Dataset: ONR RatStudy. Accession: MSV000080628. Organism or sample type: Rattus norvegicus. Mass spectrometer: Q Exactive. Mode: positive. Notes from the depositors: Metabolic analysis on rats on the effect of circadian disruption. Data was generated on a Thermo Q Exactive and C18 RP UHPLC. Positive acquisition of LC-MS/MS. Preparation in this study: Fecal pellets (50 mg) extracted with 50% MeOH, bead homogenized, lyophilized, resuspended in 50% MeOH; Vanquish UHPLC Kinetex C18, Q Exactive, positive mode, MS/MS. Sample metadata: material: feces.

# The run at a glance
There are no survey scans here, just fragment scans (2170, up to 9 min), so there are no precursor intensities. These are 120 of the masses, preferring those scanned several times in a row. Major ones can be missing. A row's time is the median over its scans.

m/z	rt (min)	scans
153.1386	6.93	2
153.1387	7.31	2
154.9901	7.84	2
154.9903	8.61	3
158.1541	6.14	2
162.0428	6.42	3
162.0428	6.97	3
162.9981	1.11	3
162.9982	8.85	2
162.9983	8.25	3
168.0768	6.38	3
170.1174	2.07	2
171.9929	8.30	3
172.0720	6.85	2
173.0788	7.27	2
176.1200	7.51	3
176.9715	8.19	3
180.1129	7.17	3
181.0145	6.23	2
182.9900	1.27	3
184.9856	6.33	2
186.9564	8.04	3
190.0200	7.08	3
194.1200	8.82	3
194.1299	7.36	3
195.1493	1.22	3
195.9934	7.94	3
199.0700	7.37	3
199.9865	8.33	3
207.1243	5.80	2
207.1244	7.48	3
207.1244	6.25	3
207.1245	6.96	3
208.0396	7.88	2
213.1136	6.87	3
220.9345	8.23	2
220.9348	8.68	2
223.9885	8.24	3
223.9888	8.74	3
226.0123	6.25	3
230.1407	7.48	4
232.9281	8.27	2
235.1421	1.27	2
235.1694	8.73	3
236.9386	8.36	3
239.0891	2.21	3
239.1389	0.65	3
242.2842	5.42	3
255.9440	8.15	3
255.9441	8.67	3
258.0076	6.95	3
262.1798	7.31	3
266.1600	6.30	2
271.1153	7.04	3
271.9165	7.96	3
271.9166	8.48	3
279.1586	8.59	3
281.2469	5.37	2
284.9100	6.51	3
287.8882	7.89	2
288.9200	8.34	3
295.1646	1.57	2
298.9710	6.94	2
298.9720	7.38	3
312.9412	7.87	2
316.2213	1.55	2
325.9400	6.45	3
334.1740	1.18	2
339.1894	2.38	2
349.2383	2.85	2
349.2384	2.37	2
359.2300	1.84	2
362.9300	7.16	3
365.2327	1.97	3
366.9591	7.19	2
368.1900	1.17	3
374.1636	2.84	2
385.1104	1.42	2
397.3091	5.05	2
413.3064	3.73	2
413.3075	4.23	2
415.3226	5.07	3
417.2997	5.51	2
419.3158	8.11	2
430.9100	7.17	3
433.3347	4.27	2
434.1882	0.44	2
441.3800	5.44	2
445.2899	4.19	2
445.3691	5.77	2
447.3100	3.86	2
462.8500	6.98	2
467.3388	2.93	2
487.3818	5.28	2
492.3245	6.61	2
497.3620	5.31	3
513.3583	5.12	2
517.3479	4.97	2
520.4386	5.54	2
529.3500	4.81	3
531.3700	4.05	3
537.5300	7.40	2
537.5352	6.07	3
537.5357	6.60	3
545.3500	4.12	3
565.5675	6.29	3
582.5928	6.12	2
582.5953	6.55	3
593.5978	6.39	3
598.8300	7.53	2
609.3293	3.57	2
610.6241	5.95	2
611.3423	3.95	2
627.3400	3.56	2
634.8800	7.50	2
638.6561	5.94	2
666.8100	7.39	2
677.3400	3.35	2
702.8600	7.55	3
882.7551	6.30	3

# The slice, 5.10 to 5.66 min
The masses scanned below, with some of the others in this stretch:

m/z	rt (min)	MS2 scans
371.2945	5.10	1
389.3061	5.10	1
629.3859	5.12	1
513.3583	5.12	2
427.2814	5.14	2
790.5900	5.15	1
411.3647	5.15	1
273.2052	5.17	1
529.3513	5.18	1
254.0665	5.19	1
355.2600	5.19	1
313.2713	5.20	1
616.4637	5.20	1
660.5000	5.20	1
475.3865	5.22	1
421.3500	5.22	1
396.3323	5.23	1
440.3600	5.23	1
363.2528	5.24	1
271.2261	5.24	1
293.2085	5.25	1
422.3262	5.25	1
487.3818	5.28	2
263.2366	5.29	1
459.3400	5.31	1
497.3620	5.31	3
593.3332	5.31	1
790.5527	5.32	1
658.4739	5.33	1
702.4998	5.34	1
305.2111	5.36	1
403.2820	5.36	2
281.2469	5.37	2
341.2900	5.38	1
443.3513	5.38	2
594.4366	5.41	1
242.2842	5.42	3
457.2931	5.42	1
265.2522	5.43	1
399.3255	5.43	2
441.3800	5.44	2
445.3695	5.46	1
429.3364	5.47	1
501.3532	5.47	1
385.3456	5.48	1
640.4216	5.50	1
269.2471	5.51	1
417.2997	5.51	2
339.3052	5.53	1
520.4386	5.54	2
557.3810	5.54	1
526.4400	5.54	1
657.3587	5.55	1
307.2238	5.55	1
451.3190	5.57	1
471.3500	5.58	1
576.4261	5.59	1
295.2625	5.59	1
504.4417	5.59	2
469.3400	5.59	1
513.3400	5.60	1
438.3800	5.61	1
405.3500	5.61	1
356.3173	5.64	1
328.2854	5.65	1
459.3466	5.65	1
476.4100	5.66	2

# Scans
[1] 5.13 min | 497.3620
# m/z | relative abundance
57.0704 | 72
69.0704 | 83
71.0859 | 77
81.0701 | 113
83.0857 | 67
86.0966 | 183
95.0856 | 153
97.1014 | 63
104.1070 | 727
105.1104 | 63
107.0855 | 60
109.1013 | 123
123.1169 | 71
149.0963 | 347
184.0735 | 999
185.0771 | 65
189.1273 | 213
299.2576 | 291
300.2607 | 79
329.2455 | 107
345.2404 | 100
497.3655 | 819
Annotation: By mass alone: 123.1169 C9H15+, 109.1013 C8H13+, 107.0855 C8H11+, 104.1070 C5H14NO+, 97.1014 C7H13+, 95.0856 C7H11+, 86.0966 C5H12N+, 83.0857 C6H11+, 81.0701 C6H9+, 71.0859 C5H11+, 69.0704 C5H9+, 57.0704 C4H9+. Formula: undetermined. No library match.

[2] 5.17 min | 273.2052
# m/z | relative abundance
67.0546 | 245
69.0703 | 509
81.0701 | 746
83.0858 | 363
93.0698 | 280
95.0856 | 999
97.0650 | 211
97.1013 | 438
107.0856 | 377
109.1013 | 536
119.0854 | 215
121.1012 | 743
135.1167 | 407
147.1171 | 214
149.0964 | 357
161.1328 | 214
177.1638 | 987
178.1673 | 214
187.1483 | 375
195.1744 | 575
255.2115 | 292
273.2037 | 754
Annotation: Ranked ion formulas (unconfirmed): C15H29O4+ 0.74. If right, neutral C15H28O4, [M+H]+. Assuming C15H29O4+: assigned product ions: 195.1744 C13H23O+, 187.1483 C14H19+, 177.1638 C13H21+, 161.1328 C12H17+, 149.0964 C10H13O+, 147.1171 C11H15+, 135.1167 C10H15+, 121.1012 C9H13+, 119.0854 C9H11+, 109.1013 C8H13+, 107.0856 C8H11+, 97.1013 C7H13+, 97.0650 C6H9O+, 95.0856 C7H11+, 93.0698 C7H9+, 83.0858 C6H11+, 81.0701 C6H9+, 69.0703 C5H9+, 67.0546 C5H7+. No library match.

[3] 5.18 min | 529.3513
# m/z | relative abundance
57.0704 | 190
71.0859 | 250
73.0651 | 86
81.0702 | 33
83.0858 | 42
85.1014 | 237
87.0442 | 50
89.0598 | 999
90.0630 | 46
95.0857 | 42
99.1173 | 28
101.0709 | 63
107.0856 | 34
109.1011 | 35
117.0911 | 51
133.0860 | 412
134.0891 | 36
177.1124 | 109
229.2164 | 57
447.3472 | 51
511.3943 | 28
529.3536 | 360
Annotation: Best ion formula, uncertain: C30H50NaO6+. Confidence 0.66.
Fragment ions:
- 57.0704 C4H9+
- 71.0859 C5H11+
- 73.0651 C4H9O+
- 83.0858 C6H11+
- 85.1014 C6H13+
- 87.0442 C4H7O2+
- 95.0857 C7H11+
- 117.0911 C6H13O2+
- 229.2164 C14H29O2+
- 529.3536 precursor

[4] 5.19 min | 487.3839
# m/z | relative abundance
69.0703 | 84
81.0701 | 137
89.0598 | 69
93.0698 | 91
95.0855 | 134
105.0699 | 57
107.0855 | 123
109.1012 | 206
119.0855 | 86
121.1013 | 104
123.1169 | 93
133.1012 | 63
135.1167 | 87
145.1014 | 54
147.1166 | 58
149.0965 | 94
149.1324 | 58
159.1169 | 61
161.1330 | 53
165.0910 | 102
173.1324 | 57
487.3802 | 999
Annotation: By mass alone: 173.1324 C13H17+, 161.1330 C12H17+, 159.1169 C12H15+, 149.1324 C11H17+, 149.0965 C10H13O+, 147.1166 C11H15+, 145.1014 C11H13+, 135.1167 C10H15+, 133.1012 C10H13+, 123.1169 C9H15+, 121.1013 C9H13+, 119.0855 C9H11+, 109.1012 C8H13+, 107.0855 C8H11+, 105.0699 C8H9+, 95.0855 C7H11+, 93.0698 C7H9+, 89.0598 C4H9O2+, 81.0701 C6H9+, 69.0703 C5H9+. Formula: undetermined. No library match.

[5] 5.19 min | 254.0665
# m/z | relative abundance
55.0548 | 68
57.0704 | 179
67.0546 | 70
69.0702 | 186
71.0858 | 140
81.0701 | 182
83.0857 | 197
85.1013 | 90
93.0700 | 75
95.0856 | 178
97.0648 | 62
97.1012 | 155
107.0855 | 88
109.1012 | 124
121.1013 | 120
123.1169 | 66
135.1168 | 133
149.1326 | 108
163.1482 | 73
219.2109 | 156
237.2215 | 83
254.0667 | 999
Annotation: By mass alone: 95.0856 C7H11+, 93.0700 C7H9+, 81.0701 C6H9+, 69.0702 C5H9+, 67.0546 C5H7+, 57.0704 C4H9+, 55.0548 C4H7+. Ranked ion formulas (unconfirmed): C11H12NO6+ 0.35; C12H16NOS2+ 0.18. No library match.

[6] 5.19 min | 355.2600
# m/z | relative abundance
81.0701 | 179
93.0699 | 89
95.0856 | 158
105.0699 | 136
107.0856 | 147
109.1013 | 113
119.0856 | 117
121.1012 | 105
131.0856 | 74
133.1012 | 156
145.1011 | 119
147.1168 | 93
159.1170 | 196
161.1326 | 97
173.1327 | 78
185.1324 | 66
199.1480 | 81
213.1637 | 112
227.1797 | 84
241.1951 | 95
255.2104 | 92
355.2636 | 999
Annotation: The ion is best explained as C22H36NaO2+.
Fragment ions:
- 81.0701 C6H9+
- 93.0699 C7H9+
- 95.0856 C7H11+
- 105.0699 C8H9+
- 107.0856 C8H11+
- 109.1013 C8H13+
- 119.0856 C9H11+
- 121.1012 C9H13+
- 131.0856 C10H11+
- 133.1012 C10H13+
- 145.1011 C11H13+
- 147.1168 C11H15+
- 159.1170 C12H15+
- 161.1326 C12H17+
- 173.1327 C13H17+
- 185.1324 C14H17+
- 199.1480 C15H19+
- 213.1637 C16H21+
- 227.1797 C17H23+
- 241.1951 C18H25+
- 255.2104 C19H27+
- 355.2636 precursor

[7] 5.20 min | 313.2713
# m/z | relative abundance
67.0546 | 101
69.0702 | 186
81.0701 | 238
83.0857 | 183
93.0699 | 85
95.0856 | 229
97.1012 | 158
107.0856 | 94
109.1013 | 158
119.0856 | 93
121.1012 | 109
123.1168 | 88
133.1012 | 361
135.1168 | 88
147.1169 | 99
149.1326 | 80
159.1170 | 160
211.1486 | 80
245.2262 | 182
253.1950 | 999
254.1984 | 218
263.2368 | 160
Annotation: Ion formula C19H37O3+; adduct and structure open. Confidence 1.00.
Fragment ions:
- 67.0546 C5H7+
- 69.0702 C5H9+
- 81.0701 C6H9+
- 83.0857 C6H11+
- 93.0699 C7H9+
- 95.0856 C7H11+
- 97.1012 C7H13+
- 107.0856 C8H11+
- 109.1013 C8H13+
- 119.0856 C9H11+
- 121.1012 C9H13+
- 123.1168 C9H15+
- 133.1012 C10H13+
- 135.1168 C10H15+
- 147.1169 C11H15+
- 149.1326 C11H17+
- 159.1170 C12H15+
- 245.2262 C18H29+
- 263.2368 C18H31O+

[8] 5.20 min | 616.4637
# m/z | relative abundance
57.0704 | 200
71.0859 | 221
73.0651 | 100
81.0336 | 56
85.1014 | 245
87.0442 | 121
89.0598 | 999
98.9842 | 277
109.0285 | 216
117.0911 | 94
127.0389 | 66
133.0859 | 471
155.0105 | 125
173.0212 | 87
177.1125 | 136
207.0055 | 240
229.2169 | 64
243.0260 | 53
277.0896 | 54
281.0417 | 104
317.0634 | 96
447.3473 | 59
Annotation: C30H66NO11+; most likely C30H62O11 as [M+NH4]+. No structure assigned. Confidence 0.93. Likely class: Organooxygen compounds.
Fragment ions:
- 57.0704 C4H9+
- 71.0859 C5H11+
- 73.0651 C4H9O+
- 81.0336 C5H5O+
- 85.1014 C6H13+
- 87.0442 C4H7O2+
- 89.0598 C4H9O2+
- 109.0285 C6H5O2+
- 117.0911 C6H13O2+
- 127.0389 C6H7O3+
- 133.0859 C6H13O3+
- 177.1125 C8H17O4+
- 229.2169 C14H29O2+
Possible structures for C30H62O11 [M+NH4]+ (probability):
- CCCCCCCCCCOCCOCCOCCOCCOCCOCCOCCOCCOCCOCCO, p=46%
- none of these, p=54%

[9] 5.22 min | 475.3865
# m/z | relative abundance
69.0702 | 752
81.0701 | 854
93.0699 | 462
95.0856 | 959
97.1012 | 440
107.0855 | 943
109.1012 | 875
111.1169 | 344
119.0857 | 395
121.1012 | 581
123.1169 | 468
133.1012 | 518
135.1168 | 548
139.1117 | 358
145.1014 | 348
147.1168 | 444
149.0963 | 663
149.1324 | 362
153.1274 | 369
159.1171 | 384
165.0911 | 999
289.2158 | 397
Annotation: Ranked ion formulas (unconfirmed): C29H51N2O3+ 0.77. If right, neutral C29H50N2O3, [M+H]+. Assuming C29H51N2O3+: fragment formulas: 289.2158 C19H29O2+, 165.0911 C10H13O2+, 159.1171 C12H15+, 153.1274 C10H17O+, 149.1324 C11H17+, 149.0963 C10H13O+, 147.1168 C11H15+, 145.1014 C11H13+, 139.1117 C9H15O+, 135.1168 C10H15+, 133.1012 C10H13+, 123.1169 C9H15+, 121.1012 C9H13+, 119.0857 C9H11+, 111.1169 C8H15+, 109.1012 C8H13+, 107.0855 C8H11+, 97.1012 C7H13+, 95.0856 C7H11+, 93.0699 C7H9+, 81.0701 C6H9+, 69.0702 C5H9+. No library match.

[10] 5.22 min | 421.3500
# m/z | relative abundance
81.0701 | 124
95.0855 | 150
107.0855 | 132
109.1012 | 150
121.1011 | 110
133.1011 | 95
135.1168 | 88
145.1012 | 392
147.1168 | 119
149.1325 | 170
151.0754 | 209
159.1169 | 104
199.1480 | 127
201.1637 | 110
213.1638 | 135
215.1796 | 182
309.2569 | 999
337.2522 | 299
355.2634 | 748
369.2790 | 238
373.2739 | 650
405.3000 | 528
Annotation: By mass alone: 159.1169 C12H15+, 149.1325 C11H17+, 147.1168 C11H15+, 145.1012 C11H13+, 135.1168 C10H15+, 133.1011 C10H13+, 121.1011 C9H13+, 109.1012 C8H13+, 107.0855 C8H11+, 95.0855 C7H11+, 81.0701 C6H9+. Formula: undetermined. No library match.

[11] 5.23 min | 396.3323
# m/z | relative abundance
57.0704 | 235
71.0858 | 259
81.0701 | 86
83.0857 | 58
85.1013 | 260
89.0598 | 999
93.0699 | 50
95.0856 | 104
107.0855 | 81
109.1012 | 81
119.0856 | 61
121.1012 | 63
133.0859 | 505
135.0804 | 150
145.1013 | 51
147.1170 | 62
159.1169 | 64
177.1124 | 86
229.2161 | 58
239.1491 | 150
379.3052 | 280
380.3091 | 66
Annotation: C20H46NO6+; most likely C20H42O6 as [M+NH4]+. No structure assigned. Confidence 0.95. Likely class: Organooxygen compounds.
Fragment ions:
- 57.0704 C4H9+
- 71.0858 C5H11+
- 81.0701 C6H9+
- 83.0857 C6H11+
- 85.1013 C6H13+
- 89.0598 C4H9O2+
- 93.0699 C7H9+
- 95.0856 C7H11+
- 107.0855 C8H11+
- 109.1012 C8H13+
- 119.0856 C9H11+
- 121.1012 C9H13+
- 133.0859 C6H13O3+
- 135.0804 C9H11O+
- 145.1013 C11H13+
- 147.1170 C11H15+
- 159.1169 C12H15+
- 177.1124 C8H17O4+
- 239.1491 C10H23O6+
- 379.3052 C20H43O6+ (loss of NH3)
Possible structures for C20H42O6 [M+NH4]+ (probability):
- 2-[2-[2-[2-(2-decoxyethoxy)ethoxy]ethoxy]ethoxy]ethanol, CCCCCCCCCCOCCOCCOCCOCCOCCO, p=52%
- CCCCC(C)CCCCOCCOCCOCCOCCOCCO, p=6%
- CCCCCCC(C)CCOCCOCCOCCOCCOCCO, p=5%
- CC(C)CCCCCCCOCCOCCOCCOCCOCCO, p=4%
- CCCCCC(C)CCCOCCOCCOCCOCCOCCO, p=4%
- none of these, p=29%

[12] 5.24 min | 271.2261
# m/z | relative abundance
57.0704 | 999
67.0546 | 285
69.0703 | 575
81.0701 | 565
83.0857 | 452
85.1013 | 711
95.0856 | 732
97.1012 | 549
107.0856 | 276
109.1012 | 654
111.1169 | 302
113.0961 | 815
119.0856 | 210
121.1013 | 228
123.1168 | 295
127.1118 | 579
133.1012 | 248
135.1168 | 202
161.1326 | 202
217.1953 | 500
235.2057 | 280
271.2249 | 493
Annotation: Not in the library, but it fragments like FA 18:2;O offset by -26.0157 = -C2H2. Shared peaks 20, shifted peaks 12. Likely C16H30O3, observed as [M+H]+. The scaffold is a hypothesis.
Fragment ions:
- 57.0704 C4H9+
- 67.0546 C5H7+
- 69.0703 C5H9+
- 81.0701 C6H9+
- 83.0857 C6H11+
- 85.1013 C6H13+
- 95.0856 C7H11+
- 97.1012 C7H13+
- 107.0856 C8H11+
- 109.1012 C8H13+
- 111.1169 C8H15+
- 113.0961 C7H13O+
- 119.0856 C9H11+
- 121.1013 C9H13+
- 123.1168 C9H15+
- 127.1118 C8H15O+
- 133.1012 C10H13+
- 135.1168 C10H15+
- 217.1953 C16H25+ (loss of 3 H2O)
- 235.2057 C16H27O+ (loss of 2 H2O)
- 271.2249 precursor

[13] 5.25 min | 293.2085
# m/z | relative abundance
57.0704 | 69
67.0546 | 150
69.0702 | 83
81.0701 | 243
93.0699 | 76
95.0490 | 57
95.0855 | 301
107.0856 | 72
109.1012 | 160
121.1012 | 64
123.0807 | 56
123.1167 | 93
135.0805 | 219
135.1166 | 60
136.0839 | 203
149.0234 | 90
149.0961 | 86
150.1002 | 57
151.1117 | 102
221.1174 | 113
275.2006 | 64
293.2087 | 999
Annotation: Appears at about the same time as scan 12, and together they fit one molecule, C16H30O3, as [M+H]+ there and [M+Na]+ here. So this ion is probably C16H30NaO3+.
Fragment ions:
- 57.0704 C4H9+
- 67.0546 C5H7+
- 69.0702 C5H9+
- 81.0701 C6H9+
- 93.0699 C7H9+
- 95.0490 C6H7O+
- 95.0855 C7H11+
- 107.0856 C8H11+
- 109.1012 C8H13+
- 121.1012 C9H13+
- 123.0807 C8H11O+
- 123.1167 C9H15+
- 135.0805 C9H11O+
- 135.1166 C10H15+
- 149.0961 C10H13O+
- 151.1117 C10H15O+
- 293.2087 precursor

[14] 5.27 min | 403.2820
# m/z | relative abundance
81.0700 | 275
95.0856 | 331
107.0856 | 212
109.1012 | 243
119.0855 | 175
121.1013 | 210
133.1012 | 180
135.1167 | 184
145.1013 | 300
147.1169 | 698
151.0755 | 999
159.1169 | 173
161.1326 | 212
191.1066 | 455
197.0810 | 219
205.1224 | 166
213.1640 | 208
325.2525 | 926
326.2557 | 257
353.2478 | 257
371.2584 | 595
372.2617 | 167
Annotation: C25H39O4+; most likely C25H38O4 as [M+H]+. No structure assigned. Confidence 0.79. Likely class: Steroids and steroid derivatives.
Fragment ions:
- 81.0700 C6H9+
- 95.0856 C7H11+
- 107.0856 C8H11+
- 109.1012 C8H13+
- 119.0855 C9H11+
- 121.1013 C9H13+
- 133.1012 C10H13+
- 135.1167 C10H15+
- 145.1013 C11H13+
- 147.1169 C11H15+
- 151.0755 C9H11O2+
- 159.1169 C12H15+
- 161.1326 C12H17+
- 191.1066 C12H15O2+
- 197.0810 C10H13O4+
- 205.1224 C13H17O2+
- 213.1640 C16H21+
- 325.2525 C23H33O+ (loss of C2H6O3)
- 353.2478 C24H33O2+
- 371.2584 C24H35O3+ (loss of CH4O)

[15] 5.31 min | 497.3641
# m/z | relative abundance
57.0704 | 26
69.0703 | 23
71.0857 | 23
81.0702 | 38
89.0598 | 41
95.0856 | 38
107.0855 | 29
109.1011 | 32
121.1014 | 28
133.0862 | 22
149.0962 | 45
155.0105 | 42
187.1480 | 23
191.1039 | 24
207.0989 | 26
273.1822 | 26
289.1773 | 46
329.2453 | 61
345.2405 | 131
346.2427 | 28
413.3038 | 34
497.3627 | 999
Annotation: Best ion formula, uncertain: C30H50NaO4+. Confidence 0.70.
Fragment ions:
- 57.0704 C4H9+
- 69.0703 C5H9+
- 71.0857 C5H11+
- 81.0702 C6H9+
- 95.0856 C7H11+
- 107.0855 C8H11+
- 109.1011 C8H13+
- 121.1014 C9H13+
- 149.0962 C10H13O+
- 187.1480 C14H19+
- 191.1039 C10H16NaO2+
- 207.0989 C10H16NaO3+
- 273.1822 C16H26NaO2+
- 289.1773 C16H26NaO3+
- 329.2453 C20H34NaO2+
- 497.3627 precursor

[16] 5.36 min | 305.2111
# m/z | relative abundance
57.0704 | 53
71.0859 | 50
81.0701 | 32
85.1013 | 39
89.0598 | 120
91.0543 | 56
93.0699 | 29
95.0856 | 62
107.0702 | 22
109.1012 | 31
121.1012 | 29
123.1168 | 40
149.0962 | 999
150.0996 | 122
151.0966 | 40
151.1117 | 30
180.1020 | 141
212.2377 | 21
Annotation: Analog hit: 5'-Carboxy-alpha-chromanol | Cc1c(C)c2c(c(C)c1O)CCC(C)(CCCC(C)C(=O)O)O2 | [M+H]+ | delta -15.9949 | -O. (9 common, 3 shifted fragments) So [M+H]+ of C19H28O3. Reads as one oxygen fewer (a deoxy form). The link is tentative.
Fragment ions:
- 57.0704 C4H9+
- 81.0701 C6H9+
- 85.1013 C6H13+
- 93.0699 C7H9+
- 95.0856 C7H11+
- 109.1012 C8H13+
- 121.1012 C9H13+
- 123.1168 C9H15+
- 149.0962 C10H13O+
- 151.1117 C10H15O+

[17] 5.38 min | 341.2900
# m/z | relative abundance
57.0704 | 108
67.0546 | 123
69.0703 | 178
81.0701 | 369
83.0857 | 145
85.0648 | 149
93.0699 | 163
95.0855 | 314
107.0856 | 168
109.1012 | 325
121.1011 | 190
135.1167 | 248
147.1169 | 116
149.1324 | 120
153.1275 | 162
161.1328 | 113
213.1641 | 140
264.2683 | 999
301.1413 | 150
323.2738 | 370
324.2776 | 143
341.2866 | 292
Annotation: By mass alone: 135.1167 C10H15+, 121.1011 C9H13+, 109.1012 C8H13+, 107.0856 C8H11+, 95.0855 C7H11+, 93.0699 C7H9+, 83.0857 C6H11+, 81.0701 C6H9+, 69.0703 C5H9+, 67.0546 C5H7+, 57.0704 C4H9+. Formula: undetermined. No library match.

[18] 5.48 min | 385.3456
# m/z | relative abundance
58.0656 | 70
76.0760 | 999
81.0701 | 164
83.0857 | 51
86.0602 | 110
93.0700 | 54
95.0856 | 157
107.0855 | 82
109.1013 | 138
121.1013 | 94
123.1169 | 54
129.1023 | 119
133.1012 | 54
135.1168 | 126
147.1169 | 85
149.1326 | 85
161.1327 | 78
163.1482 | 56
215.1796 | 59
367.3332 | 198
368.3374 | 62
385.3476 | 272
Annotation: By mass alone: 163.1482 C12H19+, 161.1327 C12H17+, 149.1326 C11H17+, 147.1169 C11H15+, 135.1168 C10H15+, 133.1012 C10H13+, 123.1169 C9H15+, 121.1013 C9H13+, 109.1013 C8H13+, 107.0855 C8H11+, 95.0856 C7H11+, 93.0700 C7H9+, 86.0602 C4H8NO+, 83.0857 C6H11+, 81.0701 C6H9+, 76.0760 C3H10NO+, 58.0656 C3H8N+. Formula: undetermined. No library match.

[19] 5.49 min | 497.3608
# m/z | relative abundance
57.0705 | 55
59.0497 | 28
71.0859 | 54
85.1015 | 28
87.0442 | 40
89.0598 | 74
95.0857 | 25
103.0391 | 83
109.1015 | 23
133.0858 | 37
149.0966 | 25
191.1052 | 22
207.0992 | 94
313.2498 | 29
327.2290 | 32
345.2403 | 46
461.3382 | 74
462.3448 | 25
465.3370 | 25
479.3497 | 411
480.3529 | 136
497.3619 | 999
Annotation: C30H50NaO4+; most likely C30H50O4 as [M+Na]+. No structure assigned. Confidence 0.93. Likely class: Prenol lipids.
Fragment ions:
- 57.0705 C4H9+
- 59.0497 C3H7O+
- 71.0859 C5H11+
- 85.1015 C6H13+
- 87.0442 C4H7O2+
- 95.0857 C7H11+
- 103.0391 C4H7O3+
- 109.1015 C8H13+
- 149.0966 C10H13O+
- 191.1052 C10H16NaO2+
- 207.0992 C10H16NaO3+
- 313.2498 C20H34NaO+
- 327.2290 C20H32NaO2+
- 345.2403 C20H34NaO3+
- 465.3370 C29H46NaO3+ (loss of CH4O)
- 479.3497 C30H48NaO3+ (loss of H2O)
- 497.3619 precursor

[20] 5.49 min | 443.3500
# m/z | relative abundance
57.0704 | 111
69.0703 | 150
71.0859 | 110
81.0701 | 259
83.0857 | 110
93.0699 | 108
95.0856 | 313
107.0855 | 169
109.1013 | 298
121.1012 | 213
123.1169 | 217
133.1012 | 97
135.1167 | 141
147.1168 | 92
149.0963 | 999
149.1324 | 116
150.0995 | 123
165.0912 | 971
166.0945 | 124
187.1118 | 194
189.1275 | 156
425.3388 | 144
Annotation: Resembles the [M+H]+ spectrum of 11-oxo-alpha-amyrin (CC1CCC2(C)CCC3(C)C(=CC(=O)C4C5(C)CCC(O)C(C)(C)C5CCC43C)C2C1C, m/z 441.3727); the precursor differs by +O -CH2. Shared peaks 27, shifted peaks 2. That gives C29H46O3 ([M+H]+). Treat the relationship as a lead only.
Fragment ions:
- 57.0704 C4H9+
- 69.0703 C5H9+
- 81.0701 C6H9+
- 83.0857 C6H11+
- 93.0699 C7H9+
- 95.0856 C7H11+
- 107.0855 C8H11+
- 109.1013 C8H13+
- 121.1012 C9H13+
- 123.1169 C9H15+
- 133.1012 C10H13+
- 135.1167 C10H15+
- 147.1168 C11H15+
- 149.0963 C10H13O+
- 149.1324 C11H17+
- 165.0912 C10H13O2+
- 189.1275 C13H17O+

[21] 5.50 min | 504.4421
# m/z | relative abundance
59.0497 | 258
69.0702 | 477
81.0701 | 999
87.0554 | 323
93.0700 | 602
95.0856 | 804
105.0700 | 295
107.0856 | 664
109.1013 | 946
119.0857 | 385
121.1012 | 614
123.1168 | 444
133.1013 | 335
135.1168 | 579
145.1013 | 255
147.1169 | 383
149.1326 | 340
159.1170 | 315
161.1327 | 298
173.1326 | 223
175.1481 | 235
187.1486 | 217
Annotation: C32H58NO3+; most likely C32H54O3 as [M+NH4]+. No structure assigned. Confidence 0.79.
Fragment ions:
- 59.0497 C3H7O+
- 69.0702 C5H9+
- 81.0701 C6H9+
- 93.0700 C7H9+
- 95.0856 C7H11+
- 105.0700 C8H9+
- 107.0856 C8H11+
- 109.1013 C8H13+
- 119.0857 C9H11+
- 121.1012 C9H13+
- 123.1168 C9H15+
- 133.1013 C10H13+
- 135.1168 C10H15+
- 145.1013 C11H13+
- 147.1169 C11H15+
- 149.1326 C11H17+
- 159.1170 C12H15+
- 161.1327 C12H17+
- 173.1326 C13H17+
- 175.1481 C13H19+
- 187.1486 C14H19+

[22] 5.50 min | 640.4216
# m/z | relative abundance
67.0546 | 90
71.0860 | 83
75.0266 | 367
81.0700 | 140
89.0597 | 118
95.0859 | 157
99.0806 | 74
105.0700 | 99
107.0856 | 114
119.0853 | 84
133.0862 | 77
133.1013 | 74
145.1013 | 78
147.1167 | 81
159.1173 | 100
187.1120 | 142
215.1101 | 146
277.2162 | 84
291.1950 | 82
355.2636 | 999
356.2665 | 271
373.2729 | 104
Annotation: By mass alone: 159.1173 C12H15+, 147.1167 C11H15+, 145.1013 C11H13+, 133.1013 C10H13+, 119.0853 C9H11+, 107.0856 C8H11+, 105.0700 C8H9+, 95.0859 C7H11+, 89.0597 C4H9O2+, 81.0700 C6H9+, 71.0860 C5H11+, 67.0546 C5H7+. Formula: undetermined. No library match.

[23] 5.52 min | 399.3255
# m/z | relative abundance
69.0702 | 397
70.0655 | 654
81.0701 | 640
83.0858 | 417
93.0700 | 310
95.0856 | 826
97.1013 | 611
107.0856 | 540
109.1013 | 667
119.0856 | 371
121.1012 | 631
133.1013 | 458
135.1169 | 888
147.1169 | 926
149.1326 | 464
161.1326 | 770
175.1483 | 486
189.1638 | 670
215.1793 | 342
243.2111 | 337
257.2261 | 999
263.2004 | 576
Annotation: By mass alone: 161.1326 C12H17+, 149.1326 C11H17+, 147.1169 C11H15+, 135.1169 C10H15+, 133.1013 C10H13+, 121.1012 C9H13+, 119.0856 C9H11+, 109.1013 C8H13+, 107.0856 C8H11+, 97.1013 C7H13+, 95.0856 C7H11+, 93.0700 C7H9+, 83.0858 C6H11+, 81.0701 C6H9+, 70.0655 C4H8N+, 69.0702 C5H9+. Formula: undetermined. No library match.

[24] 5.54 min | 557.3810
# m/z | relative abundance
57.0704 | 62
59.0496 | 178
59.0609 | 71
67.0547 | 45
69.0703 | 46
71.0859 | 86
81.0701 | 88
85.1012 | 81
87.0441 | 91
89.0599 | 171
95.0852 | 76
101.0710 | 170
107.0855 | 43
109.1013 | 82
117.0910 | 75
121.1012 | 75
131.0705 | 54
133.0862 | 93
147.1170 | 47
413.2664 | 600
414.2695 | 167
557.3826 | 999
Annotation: C32H54NaO6+; most likely C32H54O6 as [M+Na]+. No structure assigned. Confidence 0.92.
Fragment ions:
- 57.0704 C4H9+
- 59.0496 C3H7O+
- 67.0547 C5H7+
- 69.0703 C5H9+
- 71.0859 C5H11+
- 81.0701 C6H9+
- 85.1012 C6H13+
- 87.0441 C4H7O2+
- 95.0852 C7H11+
- 107.0855 C8H11+
- 109.1013 C8H13+
- 117.0910 C6H13O2+
- 121.1012 C9H13+
- 131.0705 C6H11O3+
- 147.1170 C11H15+
- 413.2664 C24H38NaO4+
- 557.3826 precursor
Possible structures for C32H54O6 [M+Na]+ (probability):
- CCCCCCCC(=O)OC1CCC2(C)C(C1)CC(O)C1C2CC(O)C2(C)C(C(C)CCC(=O)O)CCC12, p=48%
- CCCCCCOC(=O)CCCC(C)(C)c1cc(O)c(C(C)(C)CCCC(=O)OCCCCCC)cc1O, p=9%
- none of these, p=43%

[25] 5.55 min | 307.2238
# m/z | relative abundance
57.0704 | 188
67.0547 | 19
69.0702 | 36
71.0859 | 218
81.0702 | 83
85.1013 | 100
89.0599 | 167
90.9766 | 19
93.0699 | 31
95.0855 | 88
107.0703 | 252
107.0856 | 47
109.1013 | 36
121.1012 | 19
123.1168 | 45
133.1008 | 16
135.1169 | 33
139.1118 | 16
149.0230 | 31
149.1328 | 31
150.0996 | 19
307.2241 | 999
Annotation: Ion formula C17H32NaO3+; adduct and structure open. This ion alone may not settle the call. Confidence 0.94.
Fragment ions:
- 57.0704 C4H9+
- 67.0547 C5H7+
- 69.0702 C5H9+
- 71.0859 C5H11+
- 81.0702 C6H9+
- 85.1013 C6H13+
- 93.0699 C7H9+
- 95.0855 C7H11+
- 107.0703 C4H11O3+
- 107.0856 C8H11+
- 109.1013 C8H13+
- 121.1012 C9H13+
- 123.1168 C9H15+
- 133.1008 C10H13+
- 135.1169 C10H15+
- 139.1118 C9H15O+
- 149.1328 C11H17+
- 307.2241 precursor

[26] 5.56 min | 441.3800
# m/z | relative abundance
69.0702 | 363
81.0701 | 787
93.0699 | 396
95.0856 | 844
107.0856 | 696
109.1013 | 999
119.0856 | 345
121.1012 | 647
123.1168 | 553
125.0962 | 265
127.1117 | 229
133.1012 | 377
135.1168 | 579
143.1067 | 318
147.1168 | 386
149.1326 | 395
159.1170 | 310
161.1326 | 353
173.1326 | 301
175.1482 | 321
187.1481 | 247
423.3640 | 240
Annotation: By mass alone: 173.1326 C13H17+, 161.1326 C12H17+, 159.1170 C12H15+, 149.1326 C11H17+, 147.1168 C11H15+, 135.1168 C10H15+, 133.1012 C10H13+, 123.1168 C9H15+, 121.1012 C9H13+, 119.0856 C9H11+, 109.1013 C8H13+, 107.0856 C8H11+, 95.0856 C7H11+, 93.0699 C7H9+, 81.0701 C6H9+, 69.0702 C5H9+. Ranked ion formulas (unconfirmed): C24H49N4O3+ 0.24. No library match.

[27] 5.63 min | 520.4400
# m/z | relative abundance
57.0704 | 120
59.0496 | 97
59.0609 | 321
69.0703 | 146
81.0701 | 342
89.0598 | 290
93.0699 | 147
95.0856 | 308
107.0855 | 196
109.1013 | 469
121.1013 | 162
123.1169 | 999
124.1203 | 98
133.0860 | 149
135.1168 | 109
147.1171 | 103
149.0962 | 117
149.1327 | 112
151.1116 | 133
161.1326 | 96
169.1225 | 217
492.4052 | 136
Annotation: C32H58NO4+; most likely C32H54O4 as [M+NH4]+. No structure assigned. Confidence 0.74.
Fragment ions:
- 57.0704 C4H9+
- 59.0496 C3H7O+
- 69.0703 C5H9+
- 81.0701 C6H9+
- 93.0699 C7H9+
- 95.0856 C7H11+
- 107.0855 C8H11+
- 109.1013 C8H13+
- 121.1013 C9H13+
- 123.1169 C9H15+
- 135.1168 C10H15+
- 147.1171 C11H15+
- 149.0962 C10H13O+
- 149.1327 C11H17+
- 151.1116 C10H15O+
- 161.1326 C12H17+
- 169.1225 C10H17O2+
- 492.4052 C30H54NO4+ (loss of C2H4)

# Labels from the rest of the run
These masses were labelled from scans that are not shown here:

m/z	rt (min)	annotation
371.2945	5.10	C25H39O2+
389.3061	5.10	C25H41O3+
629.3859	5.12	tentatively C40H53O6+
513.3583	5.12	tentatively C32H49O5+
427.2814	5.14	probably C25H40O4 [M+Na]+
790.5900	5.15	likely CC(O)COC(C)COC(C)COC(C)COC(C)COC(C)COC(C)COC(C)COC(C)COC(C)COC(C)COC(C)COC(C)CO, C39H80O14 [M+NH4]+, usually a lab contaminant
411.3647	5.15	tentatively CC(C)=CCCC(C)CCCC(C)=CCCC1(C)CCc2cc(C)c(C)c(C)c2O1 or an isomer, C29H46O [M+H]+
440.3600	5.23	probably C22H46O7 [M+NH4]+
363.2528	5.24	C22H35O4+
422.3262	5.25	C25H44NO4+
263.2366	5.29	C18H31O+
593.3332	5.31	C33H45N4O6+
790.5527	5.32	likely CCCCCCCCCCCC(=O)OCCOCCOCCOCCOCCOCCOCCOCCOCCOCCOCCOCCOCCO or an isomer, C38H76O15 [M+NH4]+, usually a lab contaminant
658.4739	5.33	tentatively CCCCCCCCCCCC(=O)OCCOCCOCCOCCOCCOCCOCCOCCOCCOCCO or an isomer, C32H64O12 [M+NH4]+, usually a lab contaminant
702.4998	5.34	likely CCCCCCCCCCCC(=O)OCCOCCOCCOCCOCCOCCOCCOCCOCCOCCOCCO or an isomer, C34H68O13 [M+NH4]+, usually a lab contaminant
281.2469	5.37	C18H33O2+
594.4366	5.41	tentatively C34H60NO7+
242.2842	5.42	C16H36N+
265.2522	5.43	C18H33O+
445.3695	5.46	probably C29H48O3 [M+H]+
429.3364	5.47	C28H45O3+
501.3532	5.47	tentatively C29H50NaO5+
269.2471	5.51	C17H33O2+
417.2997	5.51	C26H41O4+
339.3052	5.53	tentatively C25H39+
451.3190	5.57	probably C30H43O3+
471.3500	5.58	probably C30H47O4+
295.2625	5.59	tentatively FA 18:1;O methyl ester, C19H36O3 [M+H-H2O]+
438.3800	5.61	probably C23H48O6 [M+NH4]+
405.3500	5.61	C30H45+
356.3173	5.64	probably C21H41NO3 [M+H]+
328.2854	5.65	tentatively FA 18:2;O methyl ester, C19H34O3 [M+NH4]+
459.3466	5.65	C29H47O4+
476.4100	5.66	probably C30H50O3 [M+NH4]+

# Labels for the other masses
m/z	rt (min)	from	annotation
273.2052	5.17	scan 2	unlabelled
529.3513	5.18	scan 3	tentatively C30H50NaO6+
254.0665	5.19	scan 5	unlabelled
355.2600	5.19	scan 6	C22H36NaO2+
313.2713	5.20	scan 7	C19H37O3+
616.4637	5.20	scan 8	probably C30H62O11 [M+NH4]+
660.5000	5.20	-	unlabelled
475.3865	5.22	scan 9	unlabelled
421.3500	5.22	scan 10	unlabelled
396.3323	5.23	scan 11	probably C20H42O6 [M+NH4]+
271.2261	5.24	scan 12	probably C16H30O3 [M+H]+
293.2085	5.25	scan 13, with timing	probably [M+Na]+ of the molecule that gives 271.2261 (C16H30O3)
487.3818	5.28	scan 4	unlabelled
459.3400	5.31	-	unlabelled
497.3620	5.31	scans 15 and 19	probably C30H50O4 [M+Na]+
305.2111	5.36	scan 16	probably C19H28O3 [M+H]+
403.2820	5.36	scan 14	probably C25H38O4 [M+H]+
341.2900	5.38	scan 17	unlabelled
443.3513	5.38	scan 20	probably C29H46O3 [M+H]+
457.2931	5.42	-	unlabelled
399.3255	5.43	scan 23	unlabelled
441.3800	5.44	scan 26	unlabelled
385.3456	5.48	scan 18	unlabelled
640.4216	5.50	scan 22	unlabelled
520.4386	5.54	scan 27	probably C32H54O4 [M+NH4]+
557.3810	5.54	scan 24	probably C32H54O6 [M+Na]+
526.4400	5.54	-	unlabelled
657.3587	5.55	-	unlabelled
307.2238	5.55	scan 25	probably C17H32NaO3+
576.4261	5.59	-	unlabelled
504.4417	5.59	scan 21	probably C32H54O3 [M+NH4]+
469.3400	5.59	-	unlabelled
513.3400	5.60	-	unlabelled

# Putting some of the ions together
- At 5.24 min, 2 masses probably come from one molecule, C16H30O3: 271.2261 [M+H]+ and 293.2085 [M+Na]+.